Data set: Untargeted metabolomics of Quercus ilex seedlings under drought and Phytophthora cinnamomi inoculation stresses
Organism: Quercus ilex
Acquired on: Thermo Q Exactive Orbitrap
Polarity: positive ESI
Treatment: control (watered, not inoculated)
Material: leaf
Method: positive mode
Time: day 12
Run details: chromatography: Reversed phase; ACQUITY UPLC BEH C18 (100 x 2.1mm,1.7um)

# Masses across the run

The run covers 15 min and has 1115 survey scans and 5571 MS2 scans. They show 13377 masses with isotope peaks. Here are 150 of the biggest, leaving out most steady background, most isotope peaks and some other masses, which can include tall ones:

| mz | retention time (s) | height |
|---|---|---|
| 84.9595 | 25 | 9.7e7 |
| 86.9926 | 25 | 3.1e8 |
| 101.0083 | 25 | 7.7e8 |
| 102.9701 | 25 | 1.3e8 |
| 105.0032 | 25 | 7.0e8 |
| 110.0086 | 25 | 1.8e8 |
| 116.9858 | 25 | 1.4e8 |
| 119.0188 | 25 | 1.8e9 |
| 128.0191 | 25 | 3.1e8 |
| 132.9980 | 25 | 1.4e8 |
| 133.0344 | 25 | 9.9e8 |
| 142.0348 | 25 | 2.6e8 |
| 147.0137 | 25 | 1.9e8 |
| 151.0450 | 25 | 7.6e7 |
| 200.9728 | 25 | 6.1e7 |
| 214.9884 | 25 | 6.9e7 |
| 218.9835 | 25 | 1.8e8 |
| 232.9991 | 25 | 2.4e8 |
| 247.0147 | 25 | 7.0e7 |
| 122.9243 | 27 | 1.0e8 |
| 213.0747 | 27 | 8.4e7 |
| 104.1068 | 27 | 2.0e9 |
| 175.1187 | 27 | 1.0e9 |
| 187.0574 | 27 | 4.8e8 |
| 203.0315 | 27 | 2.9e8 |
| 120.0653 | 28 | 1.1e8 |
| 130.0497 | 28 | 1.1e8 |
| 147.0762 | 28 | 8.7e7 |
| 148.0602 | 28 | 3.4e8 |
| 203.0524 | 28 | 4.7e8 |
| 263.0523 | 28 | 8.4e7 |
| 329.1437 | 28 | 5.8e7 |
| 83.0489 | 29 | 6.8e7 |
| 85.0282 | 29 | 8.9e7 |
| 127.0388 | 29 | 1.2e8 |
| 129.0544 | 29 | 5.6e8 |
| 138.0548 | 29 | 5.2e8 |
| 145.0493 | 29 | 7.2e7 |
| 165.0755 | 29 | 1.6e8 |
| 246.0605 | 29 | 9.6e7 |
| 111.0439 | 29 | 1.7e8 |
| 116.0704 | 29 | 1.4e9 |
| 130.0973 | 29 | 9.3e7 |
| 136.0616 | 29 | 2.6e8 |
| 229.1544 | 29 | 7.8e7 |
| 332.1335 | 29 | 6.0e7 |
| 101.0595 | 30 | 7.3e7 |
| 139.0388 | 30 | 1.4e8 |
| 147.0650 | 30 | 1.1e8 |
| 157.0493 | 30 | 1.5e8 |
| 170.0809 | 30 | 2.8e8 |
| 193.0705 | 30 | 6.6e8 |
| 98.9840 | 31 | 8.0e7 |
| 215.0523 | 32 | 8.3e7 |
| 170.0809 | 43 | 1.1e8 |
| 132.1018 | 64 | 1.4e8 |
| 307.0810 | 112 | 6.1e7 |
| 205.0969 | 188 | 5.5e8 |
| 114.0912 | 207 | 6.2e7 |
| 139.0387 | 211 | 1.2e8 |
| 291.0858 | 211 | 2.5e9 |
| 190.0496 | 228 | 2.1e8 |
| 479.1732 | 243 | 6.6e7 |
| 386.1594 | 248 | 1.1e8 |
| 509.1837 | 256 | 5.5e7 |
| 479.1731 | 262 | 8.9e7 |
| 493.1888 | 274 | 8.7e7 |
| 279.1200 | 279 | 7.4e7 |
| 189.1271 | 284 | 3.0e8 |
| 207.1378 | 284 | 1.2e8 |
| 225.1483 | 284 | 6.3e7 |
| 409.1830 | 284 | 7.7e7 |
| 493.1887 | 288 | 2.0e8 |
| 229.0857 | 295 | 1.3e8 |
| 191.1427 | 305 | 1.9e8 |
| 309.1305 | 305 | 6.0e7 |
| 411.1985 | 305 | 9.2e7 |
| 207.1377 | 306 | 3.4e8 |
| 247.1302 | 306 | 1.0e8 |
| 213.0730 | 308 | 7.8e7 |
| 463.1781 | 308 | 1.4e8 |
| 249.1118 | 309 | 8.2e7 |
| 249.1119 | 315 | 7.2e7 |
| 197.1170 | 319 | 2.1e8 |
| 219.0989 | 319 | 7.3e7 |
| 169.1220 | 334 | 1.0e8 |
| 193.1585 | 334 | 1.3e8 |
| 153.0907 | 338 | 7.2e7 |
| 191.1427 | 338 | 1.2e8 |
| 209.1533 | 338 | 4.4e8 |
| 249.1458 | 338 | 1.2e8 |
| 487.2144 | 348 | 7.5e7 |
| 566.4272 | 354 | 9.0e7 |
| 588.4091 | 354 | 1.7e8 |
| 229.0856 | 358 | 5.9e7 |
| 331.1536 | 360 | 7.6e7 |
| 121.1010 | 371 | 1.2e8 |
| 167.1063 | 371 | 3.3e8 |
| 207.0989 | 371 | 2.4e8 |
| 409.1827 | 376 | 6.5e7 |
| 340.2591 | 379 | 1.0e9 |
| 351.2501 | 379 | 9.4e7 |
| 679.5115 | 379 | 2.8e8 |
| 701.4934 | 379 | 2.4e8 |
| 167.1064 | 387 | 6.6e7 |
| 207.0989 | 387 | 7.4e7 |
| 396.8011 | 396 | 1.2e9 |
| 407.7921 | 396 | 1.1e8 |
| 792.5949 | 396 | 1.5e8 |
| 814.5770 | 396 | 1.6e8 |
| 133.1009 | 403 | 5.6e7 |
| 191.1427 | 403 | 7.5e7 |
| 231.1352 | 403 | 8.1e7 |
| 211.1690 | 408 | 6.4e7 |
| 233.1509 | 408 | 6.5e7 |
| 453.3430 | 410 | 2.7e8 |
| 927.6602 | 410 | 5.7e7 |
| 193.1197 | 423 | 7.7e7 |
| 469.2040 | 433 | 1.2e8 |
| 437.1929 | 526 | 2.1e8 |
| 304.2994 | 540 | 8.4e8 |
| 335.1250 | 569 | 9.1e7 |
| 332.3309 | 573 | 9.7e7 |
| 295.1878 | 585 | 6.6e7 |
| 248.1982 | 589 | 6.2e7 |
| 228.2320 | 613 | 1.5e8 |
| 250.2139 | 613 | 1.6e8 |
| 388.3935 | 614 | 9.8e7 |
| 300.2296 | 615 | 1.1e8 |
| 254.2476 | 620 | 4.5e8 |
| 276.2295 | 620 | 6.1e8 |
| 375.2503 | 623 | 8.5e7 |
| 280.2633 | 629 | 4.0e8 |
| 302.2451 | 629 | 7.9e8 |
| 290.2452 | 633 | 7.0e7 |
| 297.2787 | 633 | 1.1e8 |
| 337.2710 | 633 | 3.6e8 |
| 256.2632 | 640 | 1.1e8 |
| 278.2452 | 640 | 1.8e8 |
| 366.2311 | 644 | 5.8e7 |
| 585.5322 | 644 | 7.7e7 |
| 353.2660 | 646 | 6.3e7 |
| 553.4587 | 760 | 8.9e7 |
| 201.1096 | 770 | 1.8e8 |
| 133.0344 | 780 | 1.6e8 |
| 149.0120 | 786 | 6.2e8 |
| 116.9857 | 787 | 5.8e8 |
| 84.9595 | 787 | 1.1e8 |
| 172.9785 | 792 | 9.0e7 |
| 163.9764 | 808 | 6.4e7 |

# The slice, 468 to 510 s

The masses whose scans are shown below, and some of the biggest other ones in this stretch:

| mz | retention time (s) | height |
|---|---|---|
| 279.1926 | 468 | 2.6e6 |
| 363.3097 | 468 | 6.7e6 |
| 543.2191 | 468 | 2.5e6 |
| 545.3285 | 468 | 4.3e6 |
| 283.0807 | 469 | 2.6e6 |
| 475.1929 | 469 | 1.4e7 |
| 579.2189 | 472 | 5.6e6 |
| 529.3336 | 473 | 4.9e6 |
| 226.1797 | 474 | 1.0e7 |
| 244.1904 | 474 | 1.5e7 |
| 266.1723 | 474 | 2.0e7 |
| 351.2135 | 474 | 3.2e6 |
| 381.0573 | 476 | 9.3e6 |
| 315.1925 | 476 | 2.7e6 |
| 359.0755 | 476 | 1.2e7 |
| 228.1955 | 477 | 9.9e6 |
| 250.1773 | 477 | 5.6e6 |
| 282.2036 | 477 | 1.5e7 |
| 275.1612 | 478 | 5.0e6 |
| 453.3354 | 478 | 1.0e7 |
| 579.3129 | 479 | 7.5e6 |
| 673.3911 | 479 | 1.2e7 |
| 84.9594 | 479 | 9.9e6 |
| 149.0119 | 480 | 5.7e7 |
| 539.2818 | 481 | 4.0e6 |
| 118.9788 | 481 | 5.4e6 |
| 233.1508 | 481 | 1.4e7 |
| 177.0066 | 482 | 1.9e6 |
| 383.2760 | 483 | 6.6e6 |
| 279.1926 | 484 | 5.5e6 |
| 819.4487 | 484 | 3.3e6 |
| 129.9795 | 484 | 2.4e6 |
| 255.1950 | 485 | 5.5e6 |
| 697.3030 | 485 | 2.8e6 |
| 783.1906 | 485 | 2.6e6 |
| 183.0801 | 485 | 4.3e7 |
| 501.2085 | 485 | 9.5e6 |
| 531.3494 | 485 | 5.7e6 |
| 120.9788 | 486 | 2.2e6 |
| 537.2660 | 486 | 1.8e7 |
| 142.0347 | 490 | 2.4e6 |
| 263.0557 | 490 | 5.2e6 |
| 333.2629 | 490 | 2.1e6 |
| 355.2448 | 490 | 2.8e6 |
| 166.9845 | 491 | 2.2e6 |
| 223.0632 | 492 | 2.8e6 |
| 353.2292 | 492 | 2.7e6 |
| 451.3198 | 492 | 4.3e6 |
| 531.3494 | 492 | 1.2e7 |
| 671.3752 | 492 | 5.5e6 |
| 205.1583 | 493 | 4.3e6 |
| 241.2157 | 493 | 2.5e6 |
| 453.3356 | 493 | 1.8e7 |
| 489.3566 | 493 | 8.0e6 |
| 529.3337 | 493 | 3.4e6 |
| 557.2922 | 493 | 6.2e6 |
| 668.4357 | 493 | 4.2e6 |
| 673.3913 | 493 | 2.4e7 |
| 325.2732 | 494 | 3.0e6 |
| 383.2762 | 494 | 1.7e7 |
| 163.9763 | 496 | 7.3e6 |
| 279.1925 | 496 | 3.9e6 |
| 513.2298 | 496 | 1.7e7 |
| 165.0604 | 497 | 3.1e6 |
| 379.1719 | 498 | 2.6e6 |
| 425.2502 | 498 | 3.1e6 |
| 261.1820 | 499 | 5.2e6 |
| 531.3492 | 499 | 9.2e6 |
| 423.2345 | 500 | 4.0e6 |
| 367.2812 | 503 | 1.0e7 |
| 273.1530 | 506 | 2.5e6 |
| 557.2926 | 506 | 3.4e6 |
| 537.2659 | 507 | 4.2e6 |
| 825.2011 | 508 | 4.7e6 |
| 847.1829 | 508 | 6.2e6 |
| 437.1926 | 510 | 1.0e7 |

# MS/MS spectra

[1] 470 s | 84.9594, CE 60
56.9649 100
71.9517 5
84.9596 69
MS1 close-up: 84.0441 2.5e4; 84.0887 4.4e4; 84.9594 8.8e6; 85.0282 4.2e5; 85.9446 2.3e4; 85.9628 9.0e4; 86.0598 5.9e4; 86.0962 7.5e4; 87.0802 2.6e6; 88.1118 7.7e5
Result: Likely inorganic or metal-containing ion.

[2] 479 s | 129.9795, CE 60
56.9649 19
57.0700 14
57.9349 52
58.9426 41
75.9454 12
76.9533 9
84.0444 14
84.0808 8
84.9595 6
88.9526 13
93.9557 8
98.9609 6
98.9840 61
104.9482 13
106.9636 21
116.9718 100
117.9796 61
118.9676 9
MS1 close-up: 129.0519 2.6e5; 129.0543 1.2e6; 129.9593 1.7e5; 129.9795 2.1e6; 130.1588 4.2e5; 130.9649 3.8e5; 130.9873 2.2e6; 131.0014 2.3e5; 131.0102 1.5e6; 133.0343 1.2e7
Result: Likely inorganic or metal-containing ion.

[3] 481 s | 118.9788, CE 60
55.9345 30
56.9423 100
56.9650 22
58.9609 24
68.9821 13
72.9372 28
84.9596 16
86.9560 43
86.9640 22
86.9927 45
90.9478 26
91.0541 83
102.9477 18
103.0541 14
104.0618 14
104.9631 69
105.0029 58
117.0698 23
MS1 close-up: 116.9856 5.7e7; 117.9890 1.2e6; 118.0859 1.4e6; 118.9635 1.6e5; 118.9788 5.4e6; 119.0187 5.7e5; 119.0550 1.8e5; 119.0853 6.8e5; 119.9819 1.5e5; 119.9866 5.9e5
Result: Likely inorganic or metal-containing ion.

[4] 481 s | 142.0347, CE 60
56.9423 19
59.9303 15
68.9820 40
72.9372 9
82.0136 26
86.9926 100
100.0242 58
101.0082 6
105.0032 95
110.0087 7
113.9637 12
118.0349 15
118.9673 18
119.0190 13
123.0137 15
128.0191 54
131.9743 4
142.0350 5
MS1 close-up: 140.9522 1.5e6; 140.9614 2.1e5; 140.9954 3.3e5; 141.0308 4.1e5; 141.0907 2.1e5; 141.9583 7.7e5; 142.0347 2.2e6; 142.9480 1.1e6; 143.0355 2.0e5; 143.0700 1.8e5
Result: Precursor loses C2H2O to 100.0242, C2H4O2 to 82.0136.

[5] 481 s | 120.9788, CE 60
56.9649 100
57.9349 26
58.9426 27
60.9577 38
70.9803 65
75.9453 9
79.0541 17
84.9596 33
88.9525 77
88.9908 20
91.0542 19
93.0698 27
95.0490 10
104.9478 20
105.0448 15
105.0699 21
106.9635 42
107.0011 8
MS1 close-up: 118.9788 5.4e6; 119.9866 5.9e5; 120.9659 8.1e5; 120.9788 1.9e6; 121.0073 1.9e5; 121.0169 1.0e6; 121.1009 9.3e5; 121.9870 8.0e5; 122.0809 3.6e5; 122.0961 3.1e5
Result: Likely inorganic or metal-containing ion. The spectrum may be mixed.

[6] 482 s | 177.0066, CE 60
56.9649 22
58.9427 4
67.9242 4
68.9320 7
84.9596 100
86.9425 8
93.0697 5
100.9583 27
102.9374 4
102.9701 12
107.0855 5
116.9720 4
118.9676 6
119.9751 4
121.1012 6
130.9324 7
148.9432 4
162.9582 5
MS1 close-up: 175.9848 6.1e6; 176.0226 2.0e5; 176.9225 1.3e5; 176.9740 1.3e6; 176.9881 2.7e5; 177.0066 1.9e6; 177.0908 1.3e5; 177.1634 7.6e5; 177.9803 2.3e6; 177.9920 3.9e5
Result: Likely inorganic or metal-containing ion. The spectrum may be mixed.

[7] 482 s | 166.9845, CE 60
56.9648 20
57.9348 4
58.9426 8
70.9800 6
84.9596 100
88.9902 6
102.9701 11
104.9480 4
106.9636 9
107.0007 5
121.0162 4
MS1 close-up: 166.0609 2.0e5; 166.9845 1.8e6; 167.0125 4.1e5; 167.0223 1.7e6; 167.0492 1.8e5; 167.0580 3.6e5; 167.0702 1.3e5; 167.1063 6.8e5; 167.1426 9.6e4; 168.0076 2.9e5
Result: Likely inorganic or metal-containing ion. The spectrum may be mixed.

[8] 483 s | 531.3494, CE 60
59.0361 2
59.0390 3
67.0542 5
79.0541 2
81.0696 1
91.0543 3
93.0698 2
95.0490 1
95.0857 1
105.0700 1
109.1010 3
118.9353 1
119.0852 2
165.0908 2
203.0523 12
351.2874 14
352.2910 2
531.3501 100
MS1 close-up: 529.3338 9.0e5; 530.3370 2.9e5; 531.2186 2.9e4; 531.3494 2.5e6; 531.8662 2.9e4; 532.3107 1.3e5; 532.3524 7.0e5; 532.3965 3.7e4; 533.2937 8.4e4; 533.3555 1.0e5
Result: Precursor loses C6H12O6 to 351.2874. Fragments with one fitting formula: 165.0908 C10H13O2+, 119.0852 C9H11+, 109.1010 C8H13+, 105.0700 C8H9+, 95.0857 C7H11+, 95.0490 C6H7O+, 93.0698 C7H9+, 91.0543 C7H7+, 81.0696 C6H9+, 79.0541 C6H7+, 67.0542 C5H7+. Often a marker: 91.0543 (benzyl or tropylium); isomers are possible.

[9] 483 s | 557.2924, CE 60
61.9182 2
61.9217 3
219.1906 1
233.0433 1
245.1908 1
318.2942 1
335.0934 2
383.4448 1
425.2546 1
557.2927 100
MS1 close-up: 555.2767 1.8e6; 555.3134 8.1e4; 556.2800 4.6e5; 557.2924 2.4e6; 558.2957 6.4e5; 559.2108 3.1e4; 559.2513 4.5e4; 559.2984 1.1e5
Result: Ion formula probably C26H46NaO11+. This ion alone may not settle the call.

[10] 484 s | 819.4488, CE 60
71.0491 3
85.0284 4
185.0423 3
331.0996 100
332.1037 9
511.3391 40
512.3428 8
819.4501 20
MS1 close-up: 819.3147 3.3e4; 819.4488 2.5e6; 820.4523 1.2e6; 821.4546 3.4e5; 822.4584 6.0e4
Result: Ion C42H68NaO14+, likely [M+Na]+ of C42H68O14; structure open. Likely class: Prenol lipids.
Assigned peaks: m/z 819.4501 C42H68NaO14+ precursor; m/z 511.3391 C30H48NaO5+; m/z 331.0996 C12H20NaO9+; m/z 85.0284 C4H5O2+

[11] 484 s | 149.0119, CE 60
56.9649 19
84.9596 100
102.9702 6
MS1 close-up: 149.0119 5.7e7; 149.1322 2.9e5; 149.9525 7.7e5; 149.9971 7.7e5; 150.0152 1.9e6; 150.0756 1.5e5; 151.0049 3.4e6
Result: Reads as calcium adduct ion (CaC3H9O4+).

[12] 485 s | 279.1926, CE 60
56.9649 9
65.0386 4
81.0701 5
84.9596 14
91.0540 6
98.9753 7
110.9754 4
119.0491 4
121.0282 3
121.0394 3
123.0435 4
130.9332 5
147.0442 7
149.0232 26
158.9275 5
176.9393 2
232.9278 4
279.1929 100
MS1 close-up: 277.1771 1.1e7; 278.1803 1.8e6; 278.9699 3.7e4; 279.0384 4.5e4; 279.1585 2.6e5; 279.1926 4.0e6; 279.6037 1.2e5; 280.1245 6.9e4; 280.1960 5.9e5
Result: Fragments with one fitting formula: 81.0701 C6H9+, 65.0386 C5H5+.

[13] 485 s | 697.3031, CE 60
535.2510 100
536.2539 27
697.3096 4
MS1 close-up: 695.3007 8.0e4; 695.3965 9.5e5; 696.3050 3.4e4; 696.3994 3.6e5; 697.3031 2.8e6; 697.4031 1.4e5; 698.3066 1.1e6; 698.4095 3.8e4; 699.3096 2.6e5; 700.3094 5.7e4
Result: Ion formula probably C32H50NaO15+.
Assigned peaks: m/z 697.3096 C32H50NaO15+ precursor; m/z 535.2510 C26H40NaO10+

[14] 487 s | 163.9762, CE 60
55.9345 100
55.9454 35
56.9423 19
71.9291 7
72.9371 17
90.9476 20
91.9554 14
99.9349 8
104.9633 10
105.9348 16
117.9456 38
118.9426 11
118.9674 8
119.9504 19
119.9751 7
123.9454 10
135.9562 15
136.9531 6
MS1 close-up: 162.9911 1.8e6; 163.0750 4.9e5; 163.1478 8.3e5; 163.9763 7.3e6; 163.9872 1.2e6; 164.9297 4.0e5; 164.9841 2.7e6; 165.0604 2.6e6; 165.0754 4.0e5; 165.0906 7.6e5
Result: Likely inorganic or metal-containing ion.

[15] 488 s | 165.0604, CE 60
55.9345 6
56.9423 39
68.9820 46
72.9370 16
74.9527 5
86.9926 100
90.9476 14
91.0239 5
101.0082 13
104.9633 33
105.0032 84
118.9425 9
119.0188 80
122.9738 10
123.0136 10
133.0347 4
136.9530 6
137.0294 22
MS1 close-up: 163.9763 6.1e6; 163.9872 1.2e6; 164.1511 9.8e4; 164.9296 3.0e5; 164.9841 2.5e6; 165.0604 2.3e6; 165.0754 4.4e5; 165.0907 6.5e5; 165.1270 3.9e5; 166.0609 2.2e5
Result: Reads as magnesium adduct ion (MgC4H13O5+). The spectrum may be mixed.

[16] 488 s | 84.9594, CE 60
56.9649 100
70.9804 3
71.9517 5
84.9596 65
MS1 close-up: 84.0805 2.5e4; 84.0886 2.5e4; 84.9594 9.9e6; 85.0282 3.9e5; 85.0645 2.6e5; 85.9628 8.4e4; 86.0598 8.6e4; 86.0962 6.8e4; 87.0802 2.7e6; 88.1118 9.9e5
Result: Likely inorganic or metal-containing ion.

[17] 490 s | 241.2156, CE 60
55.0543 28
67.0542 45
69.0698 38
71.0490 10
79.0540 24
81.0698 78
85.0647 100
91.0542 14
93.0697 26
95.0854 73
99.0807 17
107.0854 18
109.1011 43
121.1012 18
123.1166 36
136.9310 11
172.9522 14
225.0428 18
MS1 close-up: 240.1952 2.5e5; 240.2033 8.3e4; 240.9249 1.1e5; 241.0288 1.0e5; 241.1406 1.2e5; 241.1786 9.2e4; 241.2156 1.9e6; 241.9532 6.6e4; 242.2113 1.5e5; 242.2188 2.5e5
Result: Composition C15H29O2+; not identified further.
Assigned peaks: m/z 123.1166 C9H15+; m/z 121.1012 C9H13+; m/z 109.1011 C8H13+; m/z 107.0854 C8H11+; m/z 99.0807 C6H11O+; m/z 95.0854 C7H11+; m/z 93.0697 C7H9+; m/z 91.0542 C7H7+; m/z 85.0647 C5H9O+; m/z 81.0698 C6H9+; m/z 79.0540 C6H7+; m/z 71.0490 C4H7O+; m/z 69.0698 C5H9+; m/z 67.0542 C5H7+; m/z 55.0543 C4H7+

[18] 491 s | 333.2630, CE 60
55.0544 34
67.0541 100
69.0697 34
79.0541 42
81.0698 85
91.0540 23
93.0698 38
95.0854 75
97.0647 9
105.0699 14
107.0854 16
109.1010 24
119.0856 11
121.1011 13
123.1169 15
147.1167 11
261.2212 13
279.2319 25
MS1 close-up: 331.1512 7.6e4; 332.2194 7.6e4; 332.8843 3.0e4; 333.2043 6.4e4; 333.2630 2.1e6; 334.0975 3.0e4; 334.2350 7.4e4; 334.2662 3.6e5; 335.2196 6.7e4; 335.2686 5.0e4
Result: Ion C18H37O5+, likely [M+H]+ of C18H36O5; structure open. Likely class: Fatty Acyls.
Candidates for C18H36O5 [M+H]+, with the chance of each: 0.05 CCCCCC(O)C(O)CC(O)CCCCCCCCC(=O)O (in silico); 0.04 9,10,13-trihydroxystearic acid, CCCCCC(O)CCC(O)C(O)CCCCCCCC(=O)O; 0.03 9,12,13-trihydroxyoctadecanoic acid, CCCCCC(O)C(O)CCC(O)CCCCCCCC(=O)O (in silico); 0.88 not listed
Assigned peaks: m/z 279.2319 C18H31O2+; m/z 261.2212 C18H29O+; m/z 147.1167 C11H15+; m/z 123.1169 C9H15+; m/z 121.1011 C9H13+; m/z 119.0856 C9H11+; m/z 109.1010 C8H13+; m/z 107.0854 C8H11+; m/z 105.0699 C8H9+; m/z 97.0647 C6H9O+; m/z 95.0854 C7H11+; m/z 93.0698 C7H9+; m/z 91.0540 C7H7+; m/z 81.0698 C6H9+; m/z 79.0541 C6H7+; m/z 69.0697 C5H9+; m/z 67.0541 C5H7+; m/z 55.0544 C4H7+

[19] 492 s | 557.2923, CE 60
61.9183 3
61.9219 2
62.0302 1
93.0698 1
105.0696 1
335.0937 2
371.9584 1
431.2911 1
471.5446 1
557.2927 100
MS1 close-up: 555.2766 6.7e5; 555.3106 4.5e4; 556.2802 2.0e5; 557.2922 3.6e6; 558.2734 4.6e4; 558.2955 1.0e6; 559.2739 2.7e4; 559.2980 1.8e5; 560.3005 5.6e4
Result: Fragments with one fitting formula: 105.0696 C8H9+, 93.0698 C7H9+.

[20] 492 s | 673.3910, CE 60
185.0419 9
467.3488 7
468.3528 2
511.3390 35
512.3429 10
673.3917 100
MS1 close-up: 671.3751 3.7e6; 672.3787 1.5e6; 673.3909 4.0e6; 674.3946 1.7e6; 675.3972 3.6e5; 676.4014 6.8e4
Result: Ion C36H58NaO10+, likely [M+Na]+ of C36H58O10; structure open.
Candidates for C36H58O10 [M+Na]+, with the chance of each: 0.07 Pedunculoside, CC1CCC2(C(=O)OC3OC(CO)C(O)C(O)C3O)CCC3(C)C(=CCC4C5(C)CCC(O)C(C)(CO)C5CCC43C)C2C1(C)O; 0.04 CC1C(CO)CCC2(C(=O)OC3OC(CO)C(O)C(O)C3O)CCC3(C)C(=CCC4C5(C)CC(O)C(O)C(C)(C)C5CCC43C)C12; 0.03 Rosamultin, CC1CCC2(C(=O)OC3OC(CO)C(O)C(O)C3O)CCC3(C)C(=CCC4C5(C)CC(O)C(O)C(C)(C)C5CCC43C)C2C1(C)O; 0.86 not listed
Assigned peaks: m/z 673.3917 C36H58NaO10+ precursor; m/z 511.3390 C30H48NaO5+; m/z 467.3488 C29H48NaO3+; m/z 185.0419 C6H10NaO5+

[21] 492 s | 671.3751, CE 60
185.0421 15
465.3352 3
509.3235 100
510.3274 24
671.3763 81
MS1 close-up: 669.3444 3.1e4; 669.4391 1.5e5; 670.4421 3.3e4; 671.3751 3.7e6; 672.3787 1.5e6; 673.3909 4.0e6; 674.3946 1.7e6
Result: Ion C36H56NaO10+, likely [M+Na]+ of C36H56O10; structure open. Likely class: Prenol lipids.
Assigned peaks: m/z 671.3763 C36H56NaO10+ precursor; m/z 509.3235 C30H46NaO5+; m/z 185.0421 C6H10NaO5+

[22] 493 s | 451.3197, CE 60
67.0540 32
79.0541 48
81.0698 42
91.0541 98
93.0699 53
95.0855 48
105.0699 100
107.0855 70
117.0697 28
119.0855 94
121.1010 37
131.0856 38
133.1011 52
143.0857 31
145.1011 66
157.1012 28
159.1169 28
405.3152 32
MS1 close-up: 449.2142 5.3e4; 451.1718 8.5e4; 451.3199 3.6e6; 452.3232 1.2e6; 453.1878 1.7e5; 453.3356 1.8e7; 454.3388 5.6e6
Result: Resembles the [M+H]+ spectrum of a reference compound (CC1(C(=O)O)CCC2(C)CCC3(C)C(=C2C1)CC(=O)C1C2(C)CCC(=O)C(C)(C)C2CCC13C, m/z 469.3312); the precursor differs by -H2O. 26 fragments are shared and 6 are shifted. Ion formula C30H43O3+. The formula is firmer than the structure.
Assigned peaks: m/z 405.3152 C29H41O+; m/z 159.1169 C12H15+; m/z 157.1012 C12H13+; m/z 145.1011 C11H13+; m/z 143.0857 C11H11+; m/z 133.1011 C10H13+; m/z 131.0856 C10H11+; m/z 121.1010 C9H13+; m/z 119.0855 C9H11+; m/z 117.0697 C9H9+; m/z 107.0855 C8H11+; m/z 105.0699 C8H9+; m/z 95.0855 C7H11+; m/z 93.0699 C7H9+; m/z 91.0541 C7H7+; m/z 81.0698 C6H9+; m/z 79.0541 C6H7+; m/z 67.0540 C5H7+

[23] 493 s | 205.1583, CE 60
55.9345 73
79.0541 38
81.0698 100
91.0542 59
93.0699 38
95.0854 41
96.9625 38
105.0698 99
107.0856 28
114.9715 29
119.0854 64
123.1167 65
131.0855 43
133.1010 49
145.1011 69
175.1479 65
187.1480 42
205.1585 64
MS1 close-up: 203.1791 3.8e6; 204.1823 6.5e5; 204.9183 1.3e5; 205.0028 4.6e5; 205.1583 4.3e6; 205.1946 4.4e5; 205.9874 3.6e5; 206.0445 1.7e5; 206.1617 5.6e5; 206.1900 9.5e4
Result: Composition C14H21O+; not identified further.
Assigned peaks: m/z 205.1585 C14H21O+ precursor; m/z 187.1480 C14H19+; m/z 175.1479 C13H19+; m/z 145.1011 C11H13+; m/z 133.1010 C10H13+; m/z 131.0855 C10H11+; m/z 123.1167 C9H15+; m/z 119.0854 C9H11+; m/z 107.0856 C8H11+; m/z 105.0698 C8H9+; m/z 95.0854 C7H11+; m/z 93.0699 C7H9+; m/z 91.0542 C7H7+; m/z 81.0698 C6H9+; m/z 79.0541 C6H7+

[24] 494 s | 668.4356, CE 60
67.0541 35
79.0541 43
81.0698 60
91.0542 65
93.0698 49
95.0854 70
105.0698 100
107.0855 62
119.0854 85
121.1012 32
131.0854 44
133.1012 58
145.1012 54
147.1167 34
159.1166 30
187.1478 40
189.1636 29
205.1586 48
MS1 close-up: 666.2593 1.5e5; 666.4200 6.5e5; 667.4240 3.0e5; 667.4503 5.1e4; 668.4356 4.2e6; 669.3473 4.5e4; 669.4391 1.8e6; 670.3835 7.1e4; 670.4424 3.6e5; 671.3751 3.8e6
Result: Elutes with scan 20, and together they fit one molecule, C36H58O10, as [M+Na]+ there and [M+NH4]+ here. That would make the ion C36H62NO10+.
Candidates for C36H58O10 [M+NH4]+, with the chance of each: 0.12 Pedunculoside, CC1CCC2(C(=O)OC3OC(CO)C(O)C(O)C3O)CCC3(C)C(=CCC4C5(C)CCC(O)C(C)(CO)C5CCC43C)C2C1(C)O; 0.88 not listed
Assigned peaks: m/z 205.1586 C14H21O+; m/z 189.1636 C14H21+; m/z 187.1478 C14H19+; m/z 159.1166 C12H15+; m/z 147.1167 C11H15+; m/z 145.1012 C11H13+; m/z 133.1012 C10H13+; m/z 131.0854 C10H11+; m/z 121.1012 C9H13+; m/z 119.0854 C9H11+; m/z 107.0855 C8H11+; m/z 105.0698 C8H9+; m/z 95.0854 C7H11+; m/z 93.0698 C7H9+; m/z 91.0542 C7H7+; m/z 81.0698 C6H9+; m/z 79.0541 C6H7+; m/z 67.0541 C5H7+

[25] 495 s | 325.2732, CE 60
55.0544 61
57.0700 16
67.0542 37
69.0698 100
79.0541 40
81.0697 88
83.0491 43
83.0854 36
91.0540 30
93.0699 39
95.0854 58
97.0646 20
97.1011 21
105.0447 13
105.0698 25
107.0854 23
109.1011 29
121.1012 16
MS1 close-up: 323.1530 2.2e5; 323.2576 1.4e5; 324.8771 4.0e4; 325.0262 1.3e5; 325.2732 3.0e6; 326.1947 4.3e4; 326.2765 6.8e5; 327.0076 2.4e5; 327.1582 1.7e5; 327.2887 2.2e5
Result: Composition C20H37O3+; not identified further.
Assigned peaks: m/z 121.1012 C9H13+; m/z 109.1011 C8H13+; m/z 107.0854 C8H11+; m/z 105.0698 C8H9+; m/z 97.1011 C7H13+; m/z 97.0646 C6H9O+; m/z 95.0854 C7H11+; m/z 93.0699 C7H9+; m/z 91.0540 C7H7+; m/z 83.0854 C6H11+; m/z 83.0491 C5H7O+; m/z 81.0697 C6H9+; m/z 79.0541 C6H7+; m/z 69.0698 C5H9+; m/z 67.0542 C5H7+; m/z 57.0700 C4H9+; m/z 55.0544 C4H7+

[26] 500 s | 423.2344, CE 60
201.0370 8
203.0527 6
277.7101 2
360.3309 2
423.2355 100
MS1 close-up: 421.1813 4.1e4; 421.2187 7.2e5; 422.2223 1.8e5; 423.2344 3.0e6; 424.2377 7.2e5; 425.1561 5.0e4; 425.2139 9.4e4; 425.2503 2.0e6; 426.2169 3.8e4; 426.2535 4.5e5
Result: Ion formula probably C21H36NaO7+.
Candidates for C21H36O7 [M+Na]+, with the chance of each: 0.16 C=CC(C)(CCC=C(C)C(O)CC=C(C)C)OC1OC(CO)C(O)C(O)C1O; 0.04 C=CC(C)(CCC=C(C)CC(=O)CC(C)C)OC1OC(CO)C(O)C(O)C1O; 0.80 not listed
Assigned peaks: m/z 423.2355 C21H36NaO7+ precursor; m/z 203.0527 C6H12NaO6+; m/z 201.0370 C6H10NaO6+

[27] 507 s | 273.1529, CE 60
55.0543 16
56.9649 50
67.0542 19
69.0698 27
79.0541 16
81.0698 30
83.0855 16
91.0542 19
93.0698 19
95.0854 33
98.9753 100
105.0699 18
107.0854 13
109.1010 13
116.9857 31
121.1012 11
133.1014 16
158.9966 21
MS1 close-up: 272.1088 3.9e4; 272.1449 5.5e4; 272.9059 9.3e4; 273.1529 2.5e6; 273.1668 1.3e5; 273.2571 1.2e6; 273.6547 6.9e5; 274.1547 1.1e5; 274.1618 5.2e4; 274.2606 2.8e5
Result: Fragments with one fitting formula: 121.1012 C9H13+, 109.1010 C8H13+, 107.0854 C8H11+, 95.0854 C7H11+, 93.0698 C7H9+, 83.0855 C6H11+, 81.0698 C6H9+, 79.0541 C6H7+, 69.0698 C5H9+, 67.0542 C5H7+, 55.0543 C4H7+.

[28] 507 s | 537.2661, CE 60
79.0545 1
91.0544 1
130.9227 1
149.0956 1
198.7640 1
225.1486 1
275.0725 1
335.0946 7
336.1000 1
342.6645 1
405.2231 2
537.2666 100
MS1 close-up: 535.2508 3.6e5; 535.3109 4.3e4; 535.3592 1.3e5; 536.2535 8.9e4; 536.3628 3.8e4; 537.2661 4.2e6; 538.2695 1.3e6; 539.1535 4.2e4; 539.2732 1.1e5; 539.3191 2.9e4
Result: Ion formula probably C26H42NaO10+. This ion alone may not settle the call.
Assigned peaks: m/z 537.2666 C26H42NaO10+ precursor; m/z 335.0946 C11H20NaO10+; m/z 225.1486 C13H21O3+; m/z 149.0956 C10H13O+; m/z 91.0544 C7H7+; m/z 79.0545 C6H7+

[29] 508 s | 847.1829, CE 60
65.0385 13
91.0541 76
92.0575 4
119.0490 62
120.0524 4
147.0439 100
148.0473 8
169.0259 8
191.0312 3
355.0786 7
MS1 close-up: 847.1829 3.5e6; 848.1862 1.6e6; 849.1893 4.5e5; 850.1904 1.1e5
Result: Ion C43H36NaO17+, likely [M+Na]+ of C43H36O17; structure open. Likely class: Flavonoids.
Candidates for C43H36O17 [M+Na]+, with the chance of each: 0.44 CC(=O)OC1C(COC(=O)C=Cc2ccc(O)cc2)OC(Oc2c(-c3ccc(O)cc3)oc3cc(O)cc(O)c3c2=O)C(OC(=O)C=Cc2ccc(O)cc2)C1OC(C)=O; 0.15 CC(=O)OC1C(Oc2c(-c3ccc(O)cc3)oc3cc(O)cc(O)c3c2=O)OC(COC(=O)C=Cc2ccc(O)cc2)C(OC(=O)C=Cc2ccc(O)cc2)C1OC(C)=O; 0.13 CC(=O)OCC1OC(Oc2c(-c3ccc(O)cc3)oc3cc(O)cc(O)c3c2=O)C(OC(=O)C=Cc2ccc(O)cc2)C(OC(C)=O)C1OC(=O)C=Cc1ccc(O)cc1; 0.03 CC(=O)OC1C(Oc2cc(O)c3c(=O)c(O)c(-c4ccc(O)cc4)oc3c2)OC(COC(=O)C=Cc2ccc(O)cc2)C(OC(=O)C=Cc2ccc(O)cc2)C1OC(C)=O; 0.25 not listed
Assigned peaks: m/z 355.0786 C17H16NaO7+; m/z 169.0259 C9H6NaO2+; m/z 147.0439 C9H7O2+; m/z 119.0490 C8H7O+; m/z 91.0541 C7H7+; m/z 65.0385 C5H5+

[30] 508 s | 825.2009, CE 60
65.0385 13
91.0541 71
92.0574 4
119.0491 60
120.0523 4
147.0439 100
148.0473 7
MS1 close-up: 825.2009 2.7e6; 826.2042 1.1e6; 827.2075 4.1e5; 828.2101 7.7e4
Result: Appears at about the same time as scan 29, and together they fit one molecule, C43H36O17, as [M+Na]+ there and [M+H]+ here. Tentatively CC(=O)OC1C(COC(=O)C=Cc2ccc(O)cc2)OC(Oc2c(-c3ccc(O)cc3)oc3cc(O)cc(O)c3c2=O)C(OC(=O)C=Cc2ccc(O)cc2)C1OC(C)=O or a related isomer (C43H36O17, [M+H]+). Likely class: Flavonoids.
Candidates for C43H36O17 [M+H]+, with the chance of each: 0.35 CC(=O)OC1C(COC(=O)C=Cc2ccc(O)cc2)OC(Oc2c(-c3ccc(O)cc3)oc3cc(O)cc(O)c3c2=O)C(OC(=O)C=Cc2ccc(O)cc2)C1OC(C)=O; 0.24 CC(=O)OCC1OC(Oc2c(-c3ccc(O)cc3)oc3cc(O)cc(O)c3c2=O)C(OC(=O)C=Cc2ccc(O)cc2)C(OC(C)=O)C1OC(=O)C=Cc1ccc(O)cc1; 0.16 CC(=O)OC1C(Oc2c(-c3ccc(O)cc3)oc3cc(O)cc(O)c3c2=O)OC(COC(=O)C=Cc2ccc(O)cc2)C(OC(=O)C=Cc2ccc(O)cc2)C1OC(C)=O; 0.25 not listed
Assigned peaks: m/z 147.0439 C9H7O2+; m/z 119.0491 C8H7O+; m/z 91.0541 C7H7+; m/z 65.0385 C5H5+

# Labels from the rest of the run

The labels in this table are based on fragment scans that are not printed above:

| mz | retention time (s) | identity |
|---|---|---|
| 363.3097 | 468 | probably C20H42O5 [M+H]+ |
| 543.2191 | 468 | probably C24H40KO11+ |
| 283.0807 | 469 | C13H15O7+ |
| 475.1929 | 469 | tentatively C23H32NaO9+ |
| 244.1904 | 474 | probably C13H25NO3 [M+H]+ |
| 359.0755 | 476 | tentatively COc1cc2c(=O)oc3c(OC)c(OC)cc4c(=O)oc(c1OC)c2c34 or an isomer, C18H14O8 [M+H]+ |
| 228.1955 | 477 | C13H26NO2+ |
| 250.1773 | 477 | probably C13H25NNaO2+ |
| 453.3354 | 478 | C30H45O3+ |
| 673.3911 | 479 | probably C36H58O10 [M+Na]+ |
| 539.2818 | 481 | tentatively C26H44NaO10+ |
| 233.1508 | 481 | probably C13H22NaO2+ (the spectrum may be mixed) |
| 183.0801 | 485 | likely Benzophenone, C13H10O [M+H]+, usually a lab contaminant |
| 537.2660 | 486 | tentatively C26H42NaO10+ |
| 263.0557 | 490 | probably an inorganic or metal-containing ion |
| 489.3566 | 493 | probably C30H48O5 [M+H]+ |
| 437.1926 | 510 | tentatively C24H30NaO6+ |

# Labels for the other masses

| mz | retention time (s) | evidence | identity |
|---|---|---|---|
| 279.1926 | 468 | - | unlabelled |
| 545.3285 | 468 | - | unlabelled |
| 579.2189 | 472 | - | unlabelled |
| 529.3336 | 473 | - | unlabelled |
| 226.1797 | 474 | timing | probably [M+H-H2O]+ of the molecule that gives 244.1904 (C13H25NO3) |
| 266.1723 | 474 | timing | probably [M+Na]+ of the molecule that gives 244.1904 (C13H25NO3) |
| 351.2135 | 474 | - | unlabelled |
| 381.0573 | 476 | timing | probably [M+Na]+ of the molecule that gives 359.0755 (C18H14O8) |
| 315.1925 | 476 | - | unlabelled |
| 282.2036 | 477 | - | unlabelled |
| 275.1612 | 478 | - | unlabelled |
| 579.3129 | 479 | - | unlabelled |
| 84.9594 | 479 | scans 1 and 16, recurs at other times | probably an inorganic or metal-containing ion (perhaps background, or a peak's tail) |
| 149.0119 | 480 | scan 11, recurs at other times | probably a calcium adduct ion (perhaps background, or a peak's tail) |
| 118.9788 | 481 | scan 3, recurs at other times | probably an inorganic or metal-containing ion (perhaps background, or a peak's tail) |
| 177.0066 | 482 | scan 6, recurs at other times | probably an inorganic or metal-containing ion (perhaps background, or a peak's tail) |
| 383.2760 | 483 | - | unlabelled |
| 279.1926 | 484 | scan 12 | unlabelled |
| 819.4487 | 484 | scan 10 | probably C42H68O14 [M+Na]+ |
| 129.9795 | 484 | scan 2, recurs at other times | probably an inorganic or metal-containing ion (perhaps background, or a peak's tail) |
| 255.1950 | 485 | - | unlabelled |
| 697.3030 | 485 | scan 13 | tentatively C32H50NaO15+ |
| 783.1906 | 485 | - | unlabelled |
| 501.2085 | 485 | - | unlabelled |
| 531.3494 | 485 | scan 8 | unlabelled |
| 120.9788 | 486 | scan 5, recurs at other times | probably an inorganic or metal-containing ion (perhaps background, or a peak's tail) |
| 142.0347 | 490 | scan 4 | unlabelled |
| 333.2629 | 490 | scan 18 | probably C18H36O5 [M+H]+ |
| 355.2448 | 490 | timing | probably [M+Na]+ of the molecule that gives 333.2629 (C18H36O5) |
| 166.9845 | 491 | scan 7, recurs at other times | probably an inorganic or metal-containing ion (perhaps background, or a peak's tail) |
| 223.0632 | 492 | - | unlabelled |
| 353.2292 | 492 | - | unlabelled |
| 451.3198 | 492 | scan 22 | C30H43O3+ |
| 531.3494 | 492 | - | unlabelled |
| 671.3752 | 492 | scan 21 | probably C36H56O10 [M+Na]+ |
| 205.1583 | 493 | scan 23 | C14H21O+ |
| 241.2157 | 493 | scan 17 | C15H29O2+ |
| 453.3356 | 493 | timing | probably [M+H-2H2O]+ of the molecule that gives 489.3566 (C30H48O5) |
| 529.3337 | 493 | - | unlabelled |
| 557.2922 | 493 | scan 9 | tentatively C26H46NaO11+ |
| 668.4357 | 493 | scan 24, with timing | probably [M+NH4]+ of the molecule that gives 673.3913 (C36H58O10) |
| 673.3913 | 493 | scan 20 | probably C36H58O10 [M+Na]+ |
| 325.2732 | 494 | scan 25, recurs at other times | C20H37O3+ (perhaps background, or a peak's tail) |
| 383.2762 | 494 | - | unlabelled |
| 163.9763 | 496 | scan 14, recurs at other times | probably an inorganic or metal-containing ion (perhaps background, or a peak's tail) |
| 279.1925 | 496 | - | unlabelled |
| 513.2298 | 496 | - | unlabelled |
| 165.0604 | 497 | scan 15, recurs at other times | probably a magnesium adduct ion (perhaps background, or a peak's tail) |
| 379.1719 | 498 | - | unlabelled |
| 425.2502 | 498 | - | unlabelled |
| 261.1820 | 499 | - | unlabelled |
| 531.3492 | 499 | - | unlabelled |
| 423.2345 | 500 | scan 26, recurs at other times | tentatively C21H36NaO7+ (perhaps background, or a peak's tail) |
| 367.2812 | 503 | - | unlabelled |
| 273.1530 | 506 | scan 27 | unlabelled |
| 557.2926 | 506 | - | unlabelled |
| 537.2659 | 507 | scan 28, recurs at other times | tentatively C26H42NaO10+ (perhaps background, or a peak's tail) |
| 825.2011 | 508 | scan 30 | tentatively CC(=O)OC1C(COC(=O)C=Cc2ccc(O)cc2)OC(Oc2c(-c3ccc(O)cc3)oc3cc(O)cc(O)c3c2=O)C(OC(=O)C=Cc2ccc(O)cc2)C1OC(C)=O or an isomer, C43H36O17 [M+H]+ |
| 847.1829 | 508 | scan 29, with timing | probably [M+Na]+ of the molecule that gives 825.2011 (C43H36O17) |

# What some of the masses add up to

- At 474 s, 3 masses probably come from one molecule, C13H25NO3: 244.1904 [M+H]+, 266.1723 [M+Na]+ and 226.1797 [M+H-H2O]+.
- At 476 s, 2 masses probably come from one molecule, tentatively COc1cc2c(=O)oc3c(OC)c(OC)cc4c(=O)oc(c1OC)c2c34 or an isomer (C18H14O8): 359.0755 [M+H]+ and 381.0573 [M+Na]+.
- At 490 s, 2 masses probably come from one molecule, C18H36O5: 333.2629 [M+H]+ and 355.2448 [M+Na]+.
- At 493 s, 2 masses probably come from one molecule, C36H58O10: 673.3913 [M+Na]+ and 668.4357 [M+NH4]+.
- At 493 s, 2 masses probably come from one molecule, C30H48O5: 489.3566 [M+H]+ and 453.3356 [M+H-2H2O]+.
- At 508 s, 2 masses probably come from one molecule, tentatively CC(=O)OC1C(COC(=O)C=Cc2ccc(O)cc2)OC(Oc2c(-c3ccc(O)cc3)oc3cc(O)cc(O)c3c2=O)C(OC(=O)C=Cc2ccc(O)cc2)C1OC(C)=O or an isomer (C43H36O17): 825.2011 [M+H]+ and 847.1829 [M+Na]+.